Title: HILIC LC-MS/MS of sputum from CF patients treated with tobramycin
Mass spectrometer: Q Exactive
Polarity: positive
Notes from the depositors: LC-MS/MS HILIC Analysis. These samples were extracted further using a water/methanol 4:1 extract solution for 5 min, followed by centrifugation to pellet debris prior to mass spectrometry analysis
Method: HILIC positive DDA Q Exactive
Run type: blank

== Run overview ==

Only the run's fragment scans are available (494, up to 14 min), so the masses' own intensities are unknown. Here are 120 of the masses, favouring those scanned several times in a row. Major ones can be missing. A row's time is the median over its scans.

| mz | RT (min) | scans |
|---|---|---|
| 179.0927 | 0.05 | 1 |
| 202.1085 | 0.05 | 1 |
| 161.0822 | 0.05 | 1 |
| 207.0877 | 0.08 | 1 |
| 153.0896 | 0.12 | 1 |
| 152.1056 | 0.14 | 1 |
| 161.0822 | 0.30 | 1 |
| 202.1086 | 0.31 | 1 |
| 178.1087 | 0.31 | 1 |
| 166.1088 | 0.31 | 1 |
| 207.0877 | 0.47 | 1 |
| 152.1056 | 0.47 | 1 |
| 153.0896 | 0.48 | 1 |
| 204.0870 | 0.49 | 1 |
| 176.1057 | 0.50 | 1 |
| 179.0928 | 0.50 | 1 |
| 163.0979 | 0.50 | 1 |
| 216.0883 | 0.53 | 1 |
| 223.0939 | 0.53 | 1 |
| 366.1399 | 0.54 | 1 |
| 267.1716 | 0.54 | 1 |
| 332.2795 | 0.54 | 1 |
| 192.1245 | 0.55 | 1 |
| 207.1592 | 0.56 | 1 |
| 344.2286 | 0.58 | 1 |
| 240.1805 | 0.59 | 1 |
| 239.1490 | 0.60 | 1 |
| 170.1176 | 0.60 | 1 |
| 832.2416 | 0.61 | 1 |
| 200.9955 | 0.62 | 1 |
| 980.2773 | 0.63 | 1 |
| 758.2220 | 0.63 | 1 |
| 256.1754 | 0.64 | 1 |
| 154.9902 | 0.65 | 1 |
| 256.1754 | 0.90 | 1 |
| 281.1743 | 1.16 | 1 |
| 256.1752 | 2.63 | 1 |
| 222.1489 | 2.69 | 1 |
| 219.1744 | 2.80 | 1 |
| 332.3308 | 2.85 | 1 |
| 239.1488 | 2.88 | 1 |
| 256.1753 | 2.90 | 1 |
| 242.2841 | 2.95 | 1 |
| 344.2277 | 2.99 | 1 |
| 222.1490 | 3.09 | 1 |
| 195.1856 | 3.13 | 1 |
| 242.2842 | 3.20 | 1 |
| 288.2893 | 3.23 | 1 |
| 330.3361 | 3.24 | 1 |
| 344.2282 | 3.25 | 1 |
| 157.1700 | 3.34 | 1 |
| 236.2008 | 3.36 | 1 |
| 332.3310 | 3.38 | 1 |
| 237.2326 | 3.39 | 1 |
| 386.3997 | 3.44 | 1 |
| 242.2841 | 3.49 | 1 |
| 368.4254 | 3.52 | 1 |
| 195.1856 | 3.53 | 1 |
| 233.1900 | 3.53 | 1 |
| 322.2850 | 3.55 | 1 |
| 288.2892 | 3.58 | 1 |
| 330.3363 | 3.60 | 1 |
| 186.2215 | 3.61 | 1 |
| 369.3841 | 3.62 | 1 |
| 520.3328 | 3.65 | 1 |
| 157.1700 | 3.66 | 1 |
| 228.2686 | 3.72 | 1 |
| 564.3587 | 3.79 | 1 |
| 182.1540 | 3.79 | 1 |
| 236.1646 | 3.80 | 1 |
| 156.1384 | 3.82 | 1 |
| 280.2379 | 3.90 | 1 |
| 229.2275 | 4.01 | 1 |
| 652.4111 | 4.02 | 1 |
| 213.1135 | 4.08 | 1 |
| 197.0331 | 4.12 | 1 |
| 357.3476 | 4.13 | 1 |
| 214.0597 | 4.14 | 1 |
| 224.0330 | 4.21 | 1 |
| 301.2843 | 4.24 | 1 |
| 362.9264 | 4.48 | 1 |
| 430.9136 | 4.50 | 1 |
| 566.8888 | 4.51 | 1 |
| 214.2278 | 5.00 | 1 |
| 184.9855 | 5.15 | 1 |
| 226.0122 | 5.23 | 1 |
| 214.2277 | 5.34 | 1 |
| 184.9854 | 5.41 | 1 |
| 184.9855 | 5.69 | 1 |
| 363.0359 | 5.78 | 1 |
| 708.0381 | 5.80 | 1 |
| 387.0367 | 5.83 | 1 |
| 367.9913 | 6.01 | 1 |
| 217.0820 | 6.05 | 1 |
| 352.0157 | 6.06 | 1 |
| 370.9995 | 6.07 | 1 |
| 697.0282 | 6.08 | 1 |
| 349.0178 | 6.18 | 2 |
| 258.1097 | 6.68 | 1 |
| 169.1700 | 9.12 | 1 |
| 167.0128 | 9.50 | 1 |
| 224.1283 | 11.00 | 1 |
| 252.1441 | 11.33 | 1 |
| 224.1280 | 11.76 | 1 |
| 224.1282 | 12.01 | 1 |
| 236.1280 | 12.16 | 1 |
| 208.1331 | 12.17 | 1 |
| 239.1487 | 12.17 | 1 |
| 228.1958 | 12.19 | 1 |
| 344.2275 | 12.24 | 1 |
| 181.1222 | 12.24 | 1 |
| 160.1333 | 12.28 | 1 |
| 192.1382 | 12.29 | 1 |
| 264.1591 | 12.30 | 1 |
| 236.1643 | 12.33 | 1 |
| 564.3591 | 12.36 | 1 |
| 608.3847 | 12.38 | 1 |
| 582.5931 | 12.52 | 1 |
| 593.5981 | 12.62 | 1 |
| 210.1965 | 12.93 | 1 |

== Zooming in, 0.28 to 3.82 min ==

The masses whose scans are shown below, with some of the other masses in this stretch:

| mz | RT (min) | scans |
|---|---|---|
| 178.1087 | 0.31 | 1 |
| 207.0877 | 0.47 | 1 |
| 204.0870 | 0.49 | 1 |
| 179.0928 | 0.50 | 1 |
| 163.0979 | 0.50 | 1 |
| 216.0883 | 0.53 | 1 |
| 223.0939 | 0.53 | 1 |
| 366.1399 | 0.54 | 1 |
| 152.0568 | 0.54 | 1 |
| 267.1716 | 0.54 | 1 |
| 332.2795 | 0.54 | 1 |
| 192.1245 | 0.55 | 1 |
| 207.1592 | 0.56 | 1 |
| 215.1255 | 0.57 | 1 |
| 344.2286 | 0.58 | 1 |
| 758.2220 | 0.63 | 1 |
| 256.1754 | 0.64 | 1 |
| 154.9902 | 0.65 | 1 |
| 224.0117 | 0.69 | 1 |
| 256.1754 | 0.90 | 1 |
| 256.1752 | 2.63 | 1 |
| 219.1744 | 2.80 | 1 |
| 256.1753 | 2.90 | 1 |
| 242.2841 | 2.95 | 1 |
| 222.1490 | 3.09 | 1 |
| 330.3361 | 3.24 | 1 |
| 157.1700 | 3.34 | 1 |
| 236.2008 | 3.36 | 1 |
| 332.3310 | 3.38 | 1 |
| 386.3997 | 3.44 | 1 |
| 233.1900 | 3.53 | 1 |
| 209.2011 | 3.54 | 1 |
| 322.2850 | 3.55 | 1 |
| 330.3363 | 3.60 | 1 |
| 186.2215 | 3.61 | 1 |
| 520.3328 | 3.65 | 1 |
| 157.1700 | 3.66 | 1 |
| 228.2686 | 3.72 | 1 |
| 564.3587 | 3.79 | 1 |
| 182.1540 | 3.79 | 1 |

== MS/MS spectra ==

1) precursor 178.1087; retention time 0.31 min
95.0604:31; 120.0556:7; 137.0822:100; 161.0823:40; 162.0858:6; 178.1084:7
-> The ion is C8H12N5+. Estimated probability 1.00.
Assigned peaks:
95.0604 C5H7N2+ (C3H5N3 lost)
120.0556 C6H6N3+ (C2H6N2 lost)
137.0822 C6H9N4+ (C2H3N lost)
161.0823 C8H9N4+ (NH3 lost)
178.1084 C8H12N5+ precursor

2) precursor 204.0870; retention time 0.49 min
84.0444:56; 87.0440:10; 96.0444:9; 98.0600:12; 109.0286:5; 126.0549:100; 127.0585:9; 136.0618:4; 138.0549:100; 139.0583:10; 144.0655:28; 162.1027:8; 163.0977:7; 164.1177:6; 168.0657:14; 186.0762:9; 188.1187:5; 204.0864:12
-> The ion is C8H14NO5+. Estimated probability 1.00. Class: Organooxygen compounds.
Assigned peaks:
84.0444 C4H6NO+
87.0440 C4H7O2+
96.0444 C5H6NO+
98.0600 C5H8NO+
109.0286 C6H5O2+
126.0549 C6H8NO2+ (C2H6O3 lost)
138.0549 C7H8NO2+
144.0655 C6H10NO3+ (C2H4O2 lost)
168.0657 C8H10NO3+ (2 H2O lost)
186.0762 C8H12NO4+ (H2O lost)
204.0864 C8H14NO5+ precursor

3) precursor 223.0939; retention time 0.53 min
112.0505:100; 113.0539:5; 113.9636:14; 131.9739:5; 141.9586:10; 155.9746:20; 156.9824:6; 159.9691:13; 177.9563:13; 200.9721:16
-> The ion is C8H11N6O2+. Estimated probability 0.97.
Assigned peaks:
112.0505 C4H6N3O+

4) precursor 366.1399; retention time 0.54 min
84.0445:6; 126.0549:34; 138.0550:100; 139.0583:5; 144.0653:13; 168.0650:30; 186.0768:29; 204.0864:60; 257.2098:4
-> Gal.beta.1-4GlcNAc, CC(=O)NC1C(O)OC(CO)C(OC2OC(CO)C(O)C(O)C2O)C1O or a close isomer (C14H25NO11, [M+H-H2O]+). Estimated probability 0.95. Class: Organooxygen compounds.
Assigned peaks:
84.0445 C4H6NO+
126.0549 C6H8NO2+
138.0550 C7H8NO2+
144.0653 C6H10NO3+
168.0650 C8H10NO3+
186.0768 C8H12NO4+
204.0864 C8H14NO5+
Ranked candidates for C14H25NO11 [M+H-H2O]+:
Gal.beta.1-4GlcNAc, CC(=O)NC1C(O)OC(CO)C(OC2OC(CO)C(O)C(O)C2O)C1O (0.43)
Glycan Lacto-N-biose, CC(=O)NC1C(O)OC(CO)C(O)C1OC1OC(CO)C(O)C(O)C1O (0.06)
none of these (0.51)

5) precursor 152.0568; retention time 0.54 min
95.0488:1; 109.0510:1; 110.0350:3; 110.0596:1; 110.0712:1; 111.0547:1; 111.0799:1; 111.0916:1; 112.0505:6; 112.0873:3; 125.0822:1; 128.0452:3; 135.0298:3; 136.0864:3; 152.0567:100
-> The ion is C5H6N5O+. Estimated probability 0.99.
Assigned peaks:
109.0510 C4H5N4+ (HNCO lost)
110.0350 C4H4N3O+ (CH2N2 lost)
112.0505 C4H6N3O+ (CN2 lost)
135.0298 C5H3N4O+ (NH3 lost)
152.0567 C5H6N5O+ precursor

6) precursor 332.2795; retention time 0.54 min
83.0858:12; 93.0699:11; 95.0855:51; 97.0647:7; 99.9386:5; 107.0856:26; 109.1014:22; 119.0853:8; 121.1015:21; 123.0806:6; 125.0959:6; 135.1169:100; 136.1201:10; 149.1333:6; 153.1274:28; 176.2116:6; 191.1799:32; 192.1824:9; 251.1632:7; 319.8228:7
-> Likely formula C18H34O4 ([M+NH4]+, ion C18H38NO4+). Estimated probability 0.87.
Assigned peaks:
83.0858 C6H11+
93.0699 C7H9+
95.0855 C7H11+
97.0647 C6H9O+
107.0856 C8H11+
109.1014 C8H13+
119.0853 C9H11+
121.1015 C9H13+
123.0806 C8H11O+
125.0959 C8H13O+
135.1169 C10H15+
149.1333 C11H17+
153.1274 C10H17O+
Ranked candidates for C18H34O4 [M+NH4]+:
CC(C)CC(C)(C#CC(C)(CC(C)C)OCCO)OCCO (0.29)
none of these (0.71)

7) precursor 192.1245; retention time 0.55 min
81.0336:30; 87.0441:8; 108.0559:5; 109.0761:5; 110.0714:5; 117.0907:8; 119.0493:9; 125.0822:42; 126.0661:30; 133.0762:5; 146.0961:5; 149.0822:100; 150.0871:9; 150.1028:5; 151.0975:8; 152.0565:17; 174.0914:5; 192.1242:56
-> The ion is C9H14N5+. Estimated probability 1.00.
Assigned peaks:
108.0559 C5H6N3+ (C4H8N2 lost)
109.0761 C6H9N2+ (C3H5N3 lost)
110.0714 C5H8N3+ (C4H6N2 lost)
125.0822 C5H9N4+ (C4H5N lost)
133.0762 C8H9N2+ (CH5N3 lost)
149.0822 C7H9N4+ (C2H5N lost)
150.1028 C8H12N3+ (CH2N2 lost)
151.0975 C7H11N4+ (C2H3N lost)
192.1242 C9H14N5+ precursor

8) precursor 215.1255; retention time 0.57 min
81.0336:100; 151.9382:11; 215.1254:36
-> No annotation.

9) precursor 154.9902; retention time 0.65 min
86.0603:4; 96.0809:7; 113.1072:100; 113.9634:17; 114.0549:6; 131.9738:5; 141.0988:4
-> No confident match or formula.

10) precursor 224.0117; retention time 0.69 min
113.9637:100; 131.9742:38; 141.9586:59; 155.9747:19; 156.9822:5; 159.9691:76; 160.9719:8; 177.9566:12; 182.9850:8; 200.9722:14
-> Likely inorganic or metal-containing ion. Estimated probability 0.80.

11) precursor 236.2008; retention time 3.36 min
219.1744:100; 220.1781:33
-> The ion is C15H26NO+. Estimated probability 1.00.
Assigned peaks:
219.1744 C15H23O+ (NH3 lost)

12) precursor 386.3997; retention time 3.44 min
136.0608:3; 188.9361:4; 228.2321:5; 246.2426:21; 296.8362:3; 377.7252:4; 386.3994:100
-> The ion is C24H52NO2+. Estimated probability 0.93.
Assigned peaks:
228.2321 C14H30NO+
246.2426 C14H32NO2+
386.3994 C24H52NO2+ precursor
Ranked candidates for C24H52NO2 [M]+:
didecyl-(2,3-dihydroxypropyl)-methylazanium, CCCCCCCCCC[N+](C)(CCCCCCCCCC)CC(O)CO (0.19)
bis(2-hydroxyethyl)-bis(8-methylnonyl)azanium, CC(C)CCCCCCC[N+](CCO)(CCO)CCCCCCCC(C)C (0.03)
none of these (0.78)

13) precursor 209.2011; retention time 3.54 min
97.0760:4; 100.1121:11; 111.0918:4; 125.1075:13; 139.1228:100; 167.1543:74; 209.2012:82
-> The ion is C13H25N2+. Estimated probability 0.99.
Assigned peaks:
97.0760 C5H9N2+
100.1121 C6H14N+
111.0918 C6H11N2+ (C7H14 lost)
125.1075 C7H13N2+ (C6H12 lost)
139.1228 C8H15N2+ (C5H10 lost)
167.1543 C10H19N2+ (C3H6 lost)
209.2012 C13H25N2+ precursor

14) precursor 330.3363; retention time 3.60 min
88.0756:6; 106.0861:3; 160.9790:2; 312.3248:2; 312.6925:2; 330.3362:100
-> The ion is C20H44NO2+. Estimated probability 1.00.
Assigned peaks:
88.0756 C4H10NO+
106.0861 C4H12NO2+
312.3248 C20H42NO+ (H2O lost)
330.3362 C20H44NO2+ precursor

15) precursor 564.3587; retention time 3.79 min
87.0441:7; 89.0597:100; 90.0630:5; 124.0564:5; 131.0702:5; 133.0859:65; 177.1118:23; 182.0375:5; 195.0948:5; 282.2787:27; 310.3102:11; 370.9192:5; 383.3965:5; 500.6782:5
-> The ion is C24H54NO13+. Estimated probability 1.00. Class: Organooxygen compounds.
Assigned peaks:
87.0441 C4H7O2+
89.0597 C4H9O2+
131.0702 C6H11O3+
133.0859 C6H13O3+
177.1118 C8H17O4+
282.2787 C18H36NO+
310.3102 C20H40NO+

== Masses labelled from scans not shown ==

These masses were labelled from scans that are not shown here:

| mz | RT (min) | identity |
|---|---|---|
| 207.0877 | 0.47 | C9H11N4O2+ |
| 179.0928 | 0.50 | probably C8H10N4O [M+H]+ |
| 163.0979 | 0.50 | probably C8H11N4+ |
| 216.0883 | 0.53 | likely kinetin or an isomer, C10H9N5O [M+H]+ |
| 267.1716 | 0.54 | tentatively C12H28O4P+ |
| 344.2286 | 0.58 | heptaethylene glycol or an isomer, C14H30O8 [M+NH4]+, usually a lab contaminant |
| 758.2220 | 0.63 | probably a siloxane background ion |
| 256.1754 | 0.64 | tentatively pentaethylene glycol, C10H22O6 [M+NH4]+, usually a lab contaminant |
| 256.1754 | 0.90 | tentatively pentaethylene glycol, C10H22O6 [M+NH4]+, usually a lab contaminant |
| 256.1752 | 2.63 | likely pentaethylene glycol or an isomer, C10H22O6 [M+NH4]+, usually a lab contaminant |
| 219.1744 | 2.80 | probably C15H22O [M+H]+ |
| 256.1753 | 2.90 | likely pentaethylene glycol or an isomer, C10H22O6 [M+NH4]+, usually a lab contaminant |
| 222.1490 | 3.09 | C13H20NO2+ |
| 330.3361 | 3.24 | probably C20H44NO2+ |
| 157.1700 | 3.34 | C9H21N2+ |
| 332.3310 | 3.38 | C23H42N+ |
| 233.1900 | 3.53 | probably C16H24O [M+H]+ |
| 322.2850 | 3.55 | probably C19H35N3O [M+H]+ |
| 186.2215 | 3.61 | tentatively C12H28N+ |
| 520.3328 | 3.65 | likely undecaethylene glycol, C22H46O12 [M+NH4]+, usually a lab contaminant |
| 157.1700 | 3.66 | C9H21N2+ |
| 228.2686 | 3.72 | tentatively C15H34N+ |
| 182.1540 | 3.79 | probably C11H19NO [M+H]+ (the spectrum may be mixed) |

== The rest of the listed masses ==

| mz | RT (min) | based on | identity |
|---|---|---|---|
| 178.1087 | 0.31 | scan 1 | C8H12N5+ |
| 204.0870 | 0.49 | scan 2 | C8H14NO5+ |
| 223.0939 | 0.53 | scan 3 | C8H11N6O2+ |
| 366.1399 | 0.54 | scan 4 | Gal.beta.1-4GlcNAc or an isomer, C14H25NO11 [M+H-H2O]+ |
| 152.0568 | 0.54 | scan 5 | C5H6N5O+ |
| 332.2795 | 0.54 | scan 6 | probably C18H34O4 [M+NH4]+ |
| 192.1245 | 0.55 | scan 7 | C9H14N5+ |
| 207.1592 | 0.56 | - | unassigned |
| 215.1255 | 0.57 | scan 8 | unassigned |
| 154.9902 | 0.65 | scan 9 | unassigned |
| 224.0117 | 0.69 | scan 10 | probably an inorganic or metal-containing ion |
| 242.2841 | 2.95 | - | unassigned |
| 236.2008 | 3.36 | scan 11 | C15H26NO+ |
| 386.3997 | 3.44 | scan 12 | C24H52NO2+ |
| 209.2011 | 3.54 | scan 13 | C13H25N2+ |
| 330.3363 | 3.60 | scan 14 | C20H44NO2+ |
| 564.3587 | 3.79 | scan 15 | C24H54NO13+ |